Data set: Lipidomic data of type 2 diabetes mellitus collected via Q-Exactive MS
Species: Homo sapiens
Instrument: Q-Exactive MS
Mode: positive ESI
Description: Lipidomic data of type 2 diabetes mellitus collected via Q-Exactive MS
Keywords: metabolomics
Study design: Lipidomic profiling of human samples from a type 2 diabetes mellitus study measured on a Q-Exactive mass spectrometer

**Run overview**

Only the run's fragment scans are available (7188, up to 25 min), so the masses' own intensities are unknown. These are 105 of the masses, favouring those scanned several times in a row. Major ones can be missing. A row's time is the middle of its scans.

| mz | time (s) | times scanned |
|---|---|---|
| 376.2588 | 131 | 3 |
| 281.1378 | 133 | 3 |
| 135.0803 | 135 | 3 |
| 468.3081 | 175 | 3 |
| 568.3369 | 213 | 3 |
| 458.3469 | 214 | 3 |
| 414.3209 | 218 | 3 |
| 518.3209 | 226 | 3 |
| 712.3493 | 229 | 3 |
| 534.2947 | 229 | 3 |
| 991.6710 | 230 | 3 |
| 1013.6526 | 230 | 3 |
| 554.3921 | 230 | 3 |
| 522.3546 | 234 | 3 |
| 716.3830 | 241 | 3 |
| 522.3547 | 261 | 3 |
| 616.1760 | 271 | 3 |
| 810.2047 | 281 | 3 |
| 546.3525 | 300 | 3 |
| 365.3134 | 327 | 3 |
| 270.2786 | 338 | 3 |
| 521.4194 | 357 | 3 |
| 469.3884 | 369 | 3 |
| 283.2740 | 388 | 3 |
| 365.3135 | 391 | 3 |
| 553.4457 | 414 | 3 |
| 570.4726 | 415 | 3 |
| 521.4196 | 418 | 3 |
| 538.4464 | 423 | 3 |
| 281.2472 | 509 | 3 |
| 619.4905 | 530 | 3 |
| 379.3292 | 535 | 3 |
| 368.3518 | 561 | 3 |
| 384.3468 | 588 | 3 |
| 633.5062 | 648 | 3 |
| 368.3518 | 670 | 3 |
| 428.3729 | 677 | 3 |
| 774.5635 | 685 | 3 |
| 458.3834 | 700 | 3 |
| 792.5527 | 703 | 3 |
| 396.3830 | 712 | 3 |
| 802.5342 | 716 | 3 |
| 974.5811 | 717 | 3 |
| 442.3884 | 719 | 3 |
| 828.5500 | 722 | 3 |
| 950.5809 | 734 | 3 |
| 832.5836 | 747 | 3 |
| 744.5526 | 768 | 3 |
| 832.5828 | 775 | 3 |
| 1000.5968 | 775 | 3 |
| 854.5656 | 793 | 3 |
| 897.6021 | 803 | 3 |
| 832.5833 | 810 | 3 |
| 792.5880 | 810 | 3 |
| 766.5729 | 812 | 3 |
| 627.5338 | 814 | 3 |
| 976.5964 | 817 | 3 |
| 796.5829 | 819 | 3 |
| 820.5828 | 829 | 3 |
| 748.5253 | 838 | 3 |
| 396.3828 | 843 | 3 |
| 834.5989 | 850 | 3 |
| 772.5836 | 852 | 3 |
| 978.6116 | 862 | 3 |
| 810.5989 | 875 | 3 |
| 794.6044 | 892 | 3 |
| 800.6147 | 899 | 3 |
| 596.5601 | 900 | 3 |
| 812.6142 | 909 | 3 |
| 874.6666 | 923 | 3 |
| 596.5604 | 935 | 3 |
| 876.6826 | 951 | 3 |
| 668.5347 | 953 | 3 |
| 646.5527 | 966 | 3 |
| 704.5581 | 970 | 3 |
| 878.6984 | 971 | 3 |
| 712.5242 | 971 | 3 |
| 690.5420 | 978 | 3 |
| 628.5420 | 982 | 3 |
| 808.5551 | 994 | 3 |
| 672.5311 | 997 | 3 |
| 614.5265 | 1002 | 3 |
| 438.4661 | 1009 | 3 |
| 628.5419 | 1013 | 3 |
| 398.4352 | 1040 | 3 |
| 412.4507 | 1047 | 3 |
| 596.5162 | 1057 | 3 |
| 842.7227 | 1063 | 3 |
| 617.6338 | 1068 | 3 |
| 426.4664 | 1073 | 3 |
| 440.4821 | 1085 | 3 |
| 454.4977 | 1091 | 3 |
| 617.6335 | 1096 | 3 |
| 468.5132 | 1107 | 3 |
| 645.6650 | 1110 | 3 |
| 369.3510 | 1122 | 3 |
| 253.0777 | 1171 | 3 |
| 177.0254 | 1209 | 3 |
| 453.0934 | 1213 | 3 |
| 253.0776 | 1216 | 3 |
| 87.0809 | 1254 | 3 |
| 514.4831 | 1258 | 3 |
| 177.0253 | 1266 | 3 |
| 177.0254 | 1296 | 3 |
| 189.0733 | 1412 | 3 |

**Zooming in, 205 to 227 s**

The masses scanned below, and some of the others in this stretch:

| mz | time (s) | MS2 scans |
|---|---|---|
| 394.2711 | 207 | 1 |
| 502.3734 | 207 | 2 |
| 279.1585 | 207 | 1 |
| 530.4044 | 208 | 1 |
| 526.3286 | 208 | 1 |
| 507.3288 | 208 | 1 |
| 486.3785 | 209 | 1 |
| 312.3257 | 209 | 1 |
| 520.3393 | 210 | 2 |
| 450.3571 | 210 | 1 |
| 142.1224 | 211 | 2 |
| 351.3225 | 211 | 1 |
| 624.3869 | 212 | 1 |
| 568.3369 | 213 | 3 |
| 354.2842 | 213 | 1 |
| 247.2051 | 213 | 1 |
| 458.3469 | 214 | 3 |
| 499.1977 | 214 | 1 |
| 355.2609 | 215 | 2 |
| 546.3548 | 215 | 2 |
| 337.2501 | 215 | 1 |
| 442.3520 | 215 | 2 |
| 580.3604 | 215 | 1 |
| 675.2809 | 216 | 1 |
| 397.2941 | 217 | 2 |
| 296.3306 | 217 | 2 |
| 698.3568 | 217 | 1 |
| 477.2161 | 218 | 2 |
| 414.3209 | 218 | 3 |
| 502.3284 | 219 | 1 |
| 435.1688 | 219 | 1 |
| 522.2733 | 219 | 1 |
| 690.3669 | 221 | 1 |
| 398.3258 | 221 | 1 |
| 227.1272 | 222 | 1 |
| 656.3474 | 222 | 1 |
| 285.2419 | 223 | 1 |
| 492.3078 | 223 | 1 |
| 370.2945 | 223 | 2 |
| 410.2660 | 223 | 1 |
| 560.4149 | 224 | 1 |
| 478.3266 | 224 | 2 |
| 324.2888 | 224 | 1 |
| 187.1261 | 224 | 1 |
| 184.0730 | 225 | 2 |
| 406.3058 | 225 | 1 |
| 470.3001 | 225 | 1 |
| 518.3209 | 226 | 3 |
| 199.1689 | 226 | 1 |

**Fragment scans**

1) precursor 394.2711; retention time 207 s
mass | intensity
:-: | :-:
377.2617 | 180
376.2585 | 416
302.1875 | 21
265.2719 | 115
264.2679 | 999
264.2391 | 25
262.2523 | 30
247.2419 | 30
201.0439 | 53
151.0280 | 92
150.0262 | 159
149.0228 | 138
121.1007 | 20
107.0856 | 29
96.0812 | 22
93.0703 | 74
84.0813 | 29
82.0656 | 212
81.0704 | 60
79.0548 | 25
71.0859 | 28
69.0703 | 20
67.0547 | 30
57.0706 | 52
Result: Best ion formula, uncertain: C19H41NO5P+.

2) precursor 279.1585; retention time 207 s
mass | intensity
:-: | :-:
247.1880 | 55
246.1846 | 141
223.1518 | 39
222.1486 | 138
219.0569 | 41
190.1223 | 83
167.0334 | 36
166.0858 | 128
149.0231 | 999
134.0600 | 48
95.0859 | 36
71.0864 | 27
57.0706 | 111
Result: Likely formula C16H22O4 ([M+H]+, ion C16H23O4+). Estimated probability 1.00. Class: Benzene and substituted derivatives.
Annotated peaks: 57.0706: C4H9+; 149.0231: C8H5O3+
Structure candidates for C16H22O4 [M+H]+, most likely first: Dibutyl phthalate, CCCCOC(=O)c1ccccc1C(=O)OCCCC 0.21; MEHP, CCCCC(CC)COC(=O)c1ccccc1C(=O)O 0.12; Diisobutyl phthalate, CC(C)COC(=O)c1ccccc1C(=O)OCC(C)C 0.07; Octyl hydrogen phthalate, CCCCCCCCOC(=O)c1ccccc1C(=O)O 0.06; 2-octan-2-yloxycarbonylbenzoic acid, CCCCCCC(C)OC(=O)c1ccccc1C(=O)O 0.03; none of these 0.51

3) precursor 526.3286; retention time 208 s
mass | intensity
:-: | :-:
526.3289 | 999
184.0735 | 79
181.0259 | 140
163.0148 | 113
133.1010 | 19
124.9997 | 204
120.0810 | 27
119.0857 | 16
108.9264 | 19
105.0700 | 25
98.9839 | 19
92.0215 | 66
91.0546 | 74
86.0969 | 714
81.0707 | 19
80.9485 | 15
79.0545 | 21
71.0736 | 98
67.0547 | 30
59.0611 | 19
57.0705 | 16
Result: By mass alone: 91.0546 C7H7+, 86.0969 C5H12N+. No formula scored well. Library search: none.

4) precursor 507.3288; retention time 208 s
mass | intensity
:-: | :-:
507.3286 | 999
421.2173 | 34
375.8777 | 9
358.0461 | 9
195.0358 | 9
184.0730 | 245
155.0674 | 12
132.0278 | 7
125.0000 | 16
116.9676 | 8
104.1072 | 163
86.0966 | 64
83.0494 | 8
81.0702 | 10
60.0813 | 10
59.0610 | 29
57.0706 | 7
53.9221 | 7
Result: By mass alone: 104.1072 C5H14NO+, 86.0966 C5H12N+, 59.0610 C2H7N2+. Possible markers: 104.1072 (choline). No formula scored well. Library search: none.

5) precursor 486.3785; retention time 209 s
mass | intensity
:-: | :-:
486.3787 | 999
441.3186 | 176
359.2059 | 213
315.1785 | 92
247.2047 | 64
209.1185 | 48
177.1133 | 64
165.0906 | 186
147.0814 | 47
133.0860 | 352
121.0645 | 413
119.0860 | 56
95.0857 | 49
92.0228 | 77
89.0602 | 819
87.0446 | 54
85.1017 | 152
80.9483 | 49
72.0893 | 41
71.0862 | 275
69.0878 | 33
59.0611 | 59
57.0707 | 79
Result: Likely formula C27H48O6 ([M+NH4]+, ion C27H52NO6+). Estimated probability 0.92.
Annotated peaks: 57.0707: C4H9+; 71.0862: C5H11+; 85.1017: C6H13+; 87.0446: C4H7O2+; 95.0857: C7H11+; 119.0860: C9H11+; 121.0645: C8H9O+; 147.0814: C10H11O+; 165.0906: C10H13O2+; 209.1185: C12H17O3+; 486.3787: precursor

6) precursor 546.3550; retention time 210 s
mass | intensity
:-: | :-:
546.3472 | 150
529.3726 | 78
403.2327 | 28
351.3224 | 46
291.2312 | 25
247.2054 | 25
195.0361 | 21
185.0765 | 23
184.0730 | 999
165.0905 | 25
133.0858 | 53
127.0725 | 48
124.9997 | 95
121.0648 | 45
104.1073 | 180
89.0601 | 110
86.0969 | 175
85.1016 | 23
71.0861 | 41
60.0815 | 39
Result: [M+H]+ of LPC 20:3, C28H52NO7P (rule-based lipid annotation). Double-bond position and branching are not determined.
Annotated peaks: 71.0861: C5H11+; 86.0969: C5H12N+; 104.1073: C5H14NO+; 121.0648: C8H9O+; 124.9997: C2H6O4P+; 184.0730: C5H15NO4P+

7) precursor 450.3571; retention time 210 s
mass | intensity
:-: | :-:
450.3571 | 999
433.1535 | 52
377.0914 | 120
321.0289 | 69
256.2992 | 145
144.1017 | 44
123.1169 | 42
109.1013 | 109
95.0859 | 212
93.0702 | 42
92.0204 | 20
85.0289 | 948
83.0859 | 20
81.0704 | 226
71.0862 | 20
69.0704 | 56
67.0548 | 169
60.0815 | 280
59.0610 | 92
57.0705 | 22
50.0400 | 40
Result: Composition C27H48NO4+; not identified further. Estimated probability 1.00. Class: Fatty Acyls.
Annotated peaks: 60.0815: C3H10N+; 67.0548: C5H7+; 69.0704: C5H9+; 81.0704: C6H9+; 85.0289: C4H5O2+; 93.0702: C7H9+; 95.0859: C7H11+; 109.1013: C8H13+; 123.1169: C9H15+; 144.1017: C7H14NO2+; 450.3571: precursor

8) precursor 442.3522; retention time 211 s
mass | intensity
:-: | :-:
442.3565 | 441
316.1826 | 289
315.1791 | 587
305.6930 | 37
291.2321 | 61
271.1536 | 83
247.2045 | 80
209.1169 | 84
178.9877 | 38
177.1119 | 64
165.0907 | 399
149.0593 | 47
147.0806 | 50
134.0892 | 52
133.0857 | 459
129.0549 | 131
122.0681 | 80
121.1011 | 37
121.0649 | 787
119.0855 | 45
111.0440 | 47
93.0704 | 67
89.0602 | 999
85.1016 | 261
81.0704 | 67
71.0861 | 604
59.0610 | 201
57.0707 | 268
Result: Likely formula C25H44O5 ([M+NH4]+, ion C25H48NO5+). Estimated probability 0.89.
Annotated peaks: 57.0707: C4H9+; 71.0861: C5H11+; 81.0704: C6H9+; 85.1016: C6H13+; 93.0704: C7H9+; 111.0440: C6H7O2+; 119.0855: C9H11+; 121.0649: C8H9O+; 129.0549: C6H9O3+; 147.0806: C10H11O+; 149.0593: C9H9O2+; 165.0907: C10H13O2+; 209.1169: C12H17O3+; 271.1536: C14H23O5+; 442.3565: precursor

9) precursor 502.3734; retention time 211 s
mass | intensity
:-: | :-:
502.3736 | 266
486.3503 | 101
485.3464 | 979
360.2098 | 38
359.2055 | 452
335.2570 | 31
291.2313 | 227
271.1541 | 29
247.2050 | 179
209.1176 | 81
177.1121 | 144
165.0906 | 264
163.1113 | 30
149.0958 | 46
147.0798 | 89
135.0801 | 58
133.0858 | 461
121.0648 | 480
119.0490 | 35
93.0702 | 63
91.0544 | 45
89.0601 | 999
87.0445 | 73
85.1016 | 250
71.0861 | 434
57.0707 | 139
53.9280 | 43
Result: Likely formula C27H48O7 ([M+NH4]+, ion C27H52NO7+). Estimated probability 0.98. Class: Benzene and substituted derivatives.
Annotated peaks: 57.0707: C4H9+; 71.0861: C5H11+; 85.1016: C6H13+; 87.0445: C4H7O2+; 91.0544: C7H7+; 93.0702: C7H9+; 121.0648: C8H9O+; 135.0801: C9H11O+; 147.0798: C10H11O+; 149.0958: C10H13O+; 165.0906: C10H13O2+; 209.1176: C12H17O3+; 502.3736: precursor
Structure candidates for C27H48O7 [M+NH4]+, most likely first: CCCCCCC(C)(C)c1ccc(OCCOCCOCCOCCOCCOCCO)cc1 0.21; CCCCCCCCCc1ccc(OCCOCCOCCOCCOCCOCCO)cc1 0.14; none of these 0.65

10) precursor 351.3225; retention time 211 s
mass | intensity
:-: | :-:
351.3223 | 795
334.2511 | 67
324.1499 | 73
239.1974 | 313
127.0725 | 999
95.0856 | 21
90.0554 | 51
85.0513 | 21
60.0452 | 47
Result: Likely formula C19H38N6 ([M+H]+, ion C19H39N6+). Estimated probability 0.91. Class: Triazines.
Annotated peaks: 239.1974: C11H23N6+; 351.3223: precursor
Structure candidates for C19H38N6 [M+H]+, most likely first: CC(C)(C)CC(C)(C)Nc1nc(N)nc(NC(C)(C)CC(C)(C)C)n1 (in silico) 0.18; CCC(C)(C)C(C)(C)N(c1nc(N)nc(N)n1)C(C)(C)C(C)(C)CC 0.03; none of these 0.79

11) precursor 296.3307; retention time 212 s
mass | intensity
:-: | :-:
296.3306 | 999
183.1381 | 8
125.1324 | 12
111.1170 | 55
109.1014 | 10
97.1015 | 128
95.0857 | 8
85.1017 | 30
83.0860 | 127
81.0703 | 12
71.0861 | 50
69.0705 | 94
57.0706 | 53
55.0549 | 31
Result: Composition C20H42N+; not identified further. Estimated probability 1.00.
Annotated peaks: 55.0549: C4H7+; 57.0706: C4H9+; 69.0705: C5H9+; 71.0861: C5H11+; 81.0703: C6H9+; 83.0860: C6H11+; 85.1017: C6H13+; 95.0857: C7H11+; 97.1015: C7H13+; 109.1014: C8H13+; 111.1170: C8H15+; 125.1324: C9H17+; 296.3306: precursor

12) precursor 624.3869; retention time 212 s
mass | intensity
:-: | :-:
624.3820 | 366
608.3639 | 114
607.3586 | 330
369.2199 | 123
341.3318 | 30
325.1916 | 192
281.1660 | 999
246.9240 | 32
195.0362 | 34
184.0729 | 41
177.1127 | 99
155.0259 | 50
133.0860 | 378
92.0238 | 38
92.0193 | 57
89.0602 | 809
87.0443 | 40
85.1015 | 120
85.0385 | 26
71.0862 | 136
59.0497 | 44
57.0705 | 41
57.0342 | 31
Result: By mass alone: 133.0860 C6H13O3+, 89.0602 C4H9O2+, 85.1015 C6H13+, 71.0862 C5H11+. Possible markers: 133.0860 (polyethylene glycol unit), 89.0602 (polyethylene glycol unit). No formula scored well. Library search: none.

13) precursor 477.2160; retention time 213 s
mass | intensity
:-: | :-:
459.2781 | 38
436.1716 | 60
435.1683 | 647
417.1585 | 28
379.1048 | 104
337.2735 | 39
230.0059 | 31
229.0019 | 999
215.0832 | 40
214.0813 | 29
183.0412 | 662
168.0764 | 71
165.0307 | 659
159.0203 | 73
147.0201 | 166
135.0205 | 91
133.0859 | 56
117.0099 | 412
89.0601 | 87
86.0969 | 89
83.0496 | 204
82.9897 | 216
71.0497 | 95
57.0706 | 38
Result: By mass alone: 133.0859 C6H13O3+, 89.0601 C4H9O2+, 86.0969 C5H12N+, 83.0496 C5H7O+, 71.0497 C4H7O+. No formula scored well. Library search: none.

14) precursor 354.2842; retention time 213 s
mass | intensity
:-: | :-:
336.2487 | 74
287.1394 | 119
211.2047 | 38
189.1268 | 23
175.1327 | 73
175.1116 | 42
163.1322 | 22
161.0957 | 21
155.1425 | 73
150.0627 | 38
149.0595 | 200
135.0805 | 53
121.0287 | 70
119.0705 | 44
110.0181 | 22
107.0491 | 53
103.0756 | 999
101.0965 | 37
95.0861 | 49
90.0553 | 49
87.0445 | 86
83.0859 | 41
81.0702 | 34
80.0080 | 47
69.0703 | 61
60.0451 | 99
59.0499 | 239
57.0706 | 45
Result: Likely formula C17H36O6 ([M+NH4]+, ion C17H40NO6+). Estimated probability 0.88. Class: Organooxygen compounds. A better scan would help confirm this.
Annotated peaks: 57.0706: C4H9+; 59.0499: C3H7O+; 69.0703: C5H9+; 83.0859: C6H11+; 87.0445: C4H7O2+; 95.0861: C7H11+; 103.0756: C5H11O2+; 107.0491: C7H7O+; 119.0705: C5H11O3+; 135.0805: C9H11O+; 155.1425: C10H19O+; 175.1116: C12H15O+; 175.1327: C9H19O3+
Structure candidates for C17H36O6 [M+NH4]+, most likely first: CCCCOCCOCCOCOCCOCCOCCCC 0.38; none of these 0.62

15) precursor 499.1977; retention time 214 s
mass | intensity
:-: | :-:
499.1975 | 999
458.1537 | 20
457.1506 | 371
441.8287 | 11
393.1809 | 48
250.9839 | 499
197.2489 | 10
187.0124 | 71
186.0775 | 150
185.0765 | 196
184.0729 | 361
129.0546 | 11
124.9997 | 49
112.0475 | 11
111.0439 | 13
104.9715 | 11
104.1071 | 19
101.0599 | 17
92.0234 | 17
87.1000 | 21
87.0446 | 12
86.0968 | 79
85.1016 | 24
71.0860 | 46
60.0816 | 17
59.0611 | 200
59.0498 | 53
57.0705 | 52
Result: By mass alone: 86.0968 C5H12N+, 71.0860 C5H11+. No formula scored well. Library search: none.

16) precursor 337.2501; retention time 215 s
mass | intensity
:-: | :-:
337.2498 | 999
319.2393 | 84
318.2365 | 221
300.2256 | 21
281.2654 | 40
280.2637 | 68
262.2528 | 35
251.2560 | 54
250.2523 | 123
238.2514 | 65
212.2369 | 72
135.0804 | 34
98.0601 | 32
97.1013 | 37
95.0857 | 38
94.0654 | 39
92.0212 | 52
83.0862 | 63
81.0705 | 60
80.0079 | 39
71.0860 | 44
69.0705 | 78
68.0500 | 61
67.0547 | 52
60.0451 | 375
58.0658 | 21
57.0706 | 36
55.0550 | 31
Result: By mass alone: 135.0804 C9H11O+, 98.0601 C5H8NO+, 97.1013 C7H13+, 95.0857 C7H11+, 94.0654 C6H8N+, 83.0862 C6H11+, 81.0705 C6H9+, 71.0860 C5H11+, 69.0705 C5H9+, 68.0500 C4H6N+, 67.0547 C5H7+. No formula scored well. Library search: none.

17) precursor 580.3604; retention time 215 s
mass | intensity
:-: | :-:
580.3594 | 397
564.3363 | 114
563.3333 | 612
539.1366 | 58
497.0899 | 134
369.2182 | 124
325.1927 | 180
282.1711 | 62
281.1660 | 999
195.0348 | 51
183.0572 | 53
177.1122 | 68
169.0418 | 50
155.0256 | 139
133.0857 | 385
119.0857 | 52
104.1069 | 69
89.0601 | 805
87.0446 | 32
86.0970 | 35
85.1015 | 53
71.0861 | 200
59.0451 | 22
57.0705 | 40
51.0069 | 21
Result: By mass alone: 119.0857 C9H11+, 104.1069 C5H14NO+, 89.0601 C4H9O2+, 85.1015 C6H13+, 71.0861 C5H11+. Possible markers: 89.0601 (polyethylene glycol unit). No formula scored well. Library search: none.

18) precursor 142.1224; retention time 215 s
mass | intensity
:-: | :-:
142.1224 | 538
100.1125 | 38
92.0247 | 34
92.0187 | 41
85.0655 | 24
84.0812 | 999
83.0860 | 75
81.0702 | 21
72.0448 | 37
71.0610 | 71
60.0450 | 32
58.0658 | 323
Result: Likely formula C8H15NO ([M+H]+, ion C8H16NO+). Estimated probability 0.72.
Annotated peaks: 58.0658: C3H8N+ loss of C5H8O; 83.0860: C6H11+ loss of C2H5NO; 84.0812: C5H10N+ loss of C3H6O; 142.1224: precursor

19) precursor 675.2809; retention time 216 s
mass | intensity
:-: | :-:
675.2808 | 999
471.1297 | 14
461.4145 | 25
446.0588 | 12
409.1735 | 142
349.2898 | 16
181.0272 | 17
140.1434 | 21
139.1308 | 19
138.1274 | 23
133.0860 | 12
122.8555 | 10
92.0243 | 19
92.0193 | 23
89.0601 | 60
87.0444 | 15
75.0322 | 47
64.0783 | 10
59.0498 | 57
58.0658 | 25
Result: Best ion formula, uncertain: C33H50NaO9P2+. This ion alone may not settle the call.

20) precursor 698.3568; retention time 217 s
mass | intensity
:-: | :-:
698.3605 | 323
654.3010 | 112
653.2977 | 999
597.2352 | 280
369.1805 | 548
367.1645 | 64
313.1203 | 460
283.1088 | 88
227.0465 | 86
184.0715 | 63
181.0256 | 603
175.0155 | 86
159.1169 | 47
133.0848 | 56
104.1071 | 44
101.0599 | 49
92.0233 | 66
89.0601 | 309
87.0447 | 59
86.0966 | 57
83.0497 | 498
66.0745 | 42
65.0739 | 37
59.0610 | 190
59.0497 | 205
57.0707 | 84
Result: By mass alone: 89.0601 C4H9O2+, 87.0447 C4H7O2+, 86.0966 C5H12N+, 83.0497 C5H7O+, 59.0610 C2H7N2+, 59.0497 C3H7O+. Possible markers: 89.0601 (polyethylene glycol unit). No formula scored well. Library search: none.

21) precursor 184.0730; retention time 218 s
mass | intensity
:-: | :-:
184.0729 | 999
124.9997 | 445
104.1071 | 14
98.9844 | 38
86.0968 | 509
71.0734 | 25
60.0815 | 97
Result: Composition C5H15NO4P+; not identified further. Estimated probability 1.00.
Annotated peaks: 60.0815: C3H10N+; 86.0968: C5H12N+ loss of H3PO4; 98.9844: H4O4P+ loss of C5H11N; 124.9997: C2H6O4P+ loss of C3H9N; 184.0729: precursor

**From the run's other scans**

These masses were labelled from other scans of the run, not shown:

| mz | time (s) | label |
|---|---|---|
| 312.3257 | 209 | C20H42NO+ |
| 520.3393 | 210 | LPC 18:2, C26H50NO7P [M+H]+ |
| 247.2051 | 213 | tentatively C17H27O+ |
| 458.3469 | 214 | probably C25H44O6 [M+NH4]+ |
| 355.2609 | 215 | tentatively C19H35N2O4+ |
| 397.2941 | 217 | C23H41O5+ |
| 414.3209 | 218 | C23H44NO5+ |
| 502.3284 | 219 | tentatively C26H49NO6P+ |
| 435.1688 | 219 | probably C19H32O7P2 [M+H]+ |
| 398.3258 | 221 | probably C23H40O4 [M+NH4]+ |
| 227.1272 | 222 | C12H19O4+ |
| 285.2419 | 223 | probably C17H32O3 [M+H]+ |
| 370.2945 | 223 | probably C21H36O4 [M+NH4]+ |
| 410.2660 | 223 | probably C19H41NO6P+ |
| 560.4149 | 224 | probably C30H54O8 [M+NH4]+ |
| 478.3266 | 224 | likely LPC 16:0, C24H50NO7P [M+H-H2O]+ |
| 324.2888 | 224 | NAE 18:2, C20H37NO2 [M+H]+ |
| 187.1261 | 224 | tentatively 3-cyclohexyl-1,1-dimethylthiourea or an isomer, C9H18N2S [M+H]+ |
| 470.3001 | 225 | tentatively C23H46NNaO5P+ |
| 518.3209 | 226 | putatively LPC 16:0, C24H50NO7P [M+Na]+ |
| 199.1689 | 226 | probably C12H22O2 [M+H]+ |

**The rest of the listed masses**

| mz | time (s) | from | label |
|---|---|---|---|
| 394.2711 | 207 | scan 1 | tentatively C19H41NO5P+ |
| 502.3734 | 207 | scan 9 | probably C27H48O7 [M+NH4]+ |
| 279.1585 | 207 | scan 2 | probably C16H22O4 [M+H]+ |
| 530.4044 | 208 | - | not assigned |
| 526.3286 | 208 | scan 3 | not assigned |
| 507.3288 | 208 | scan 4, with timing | probably [M+Na]+ of the molecule that gives 502.3734 (C27H48O7) |
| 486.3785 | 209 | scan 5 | probably C27H48O6 [M+NH4]+ |
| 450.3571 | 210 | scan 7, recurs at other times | C27H48NO4+ (perhaps background, or a peak's tail) |
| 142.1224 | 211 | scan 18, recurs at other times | probably C8H15NO [M+H]+ (perhaps background, or a peak's tail) |
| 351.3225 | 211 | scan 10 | probably C19H38N6 [M+H]+ |
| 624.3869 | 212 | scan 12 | not assigned |
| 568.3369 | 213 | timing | probably [M+Na]+ of the molecule that gives 546.3548 (LPC 20:3) |
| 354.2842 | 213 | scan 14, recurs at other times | probably C17H36O6 [M+NH4]+ (perhaps background, or a peak's tail) |
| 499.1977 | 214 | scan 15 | not assigned |
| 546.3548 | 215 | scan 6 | LPC 20:3, C28H52NO7P [M+H]+ |
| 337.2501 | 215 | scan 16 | not assigned |
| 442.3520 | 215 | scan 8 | probably C25H44O5 [M+NH4]+ |
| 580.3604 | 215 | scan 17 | not assigned |
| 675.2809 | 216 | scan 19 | tentatively C33H50NaO9P2+ |
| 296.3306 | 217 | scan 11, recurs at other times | C20H42N+ (perhaps background, or a peak's tail) |
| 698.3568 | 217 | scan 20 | not assigned |
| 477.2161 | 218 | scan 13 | not assigned |
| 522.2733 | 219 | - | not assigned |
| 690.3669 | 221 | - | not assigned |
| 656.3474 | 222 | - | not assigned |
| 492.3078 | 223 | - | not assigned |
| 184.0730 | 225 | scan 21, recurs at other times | C5H15NO4P+ (perhaps background, or a peak's tail) |
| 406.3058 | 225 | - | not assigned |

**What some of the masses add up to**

- At 207 s, 2 masses probably come from one molecule, C27H48O7: 502.3734 [M+NH4]+ and 507.3288 [M+Na]+.
- At 215 s, 2 masses probably come from one molecule, LPC 20:3 (C28H52NO7P): 546.3548 [M+H]+ and 568.3369 [M+Na]+.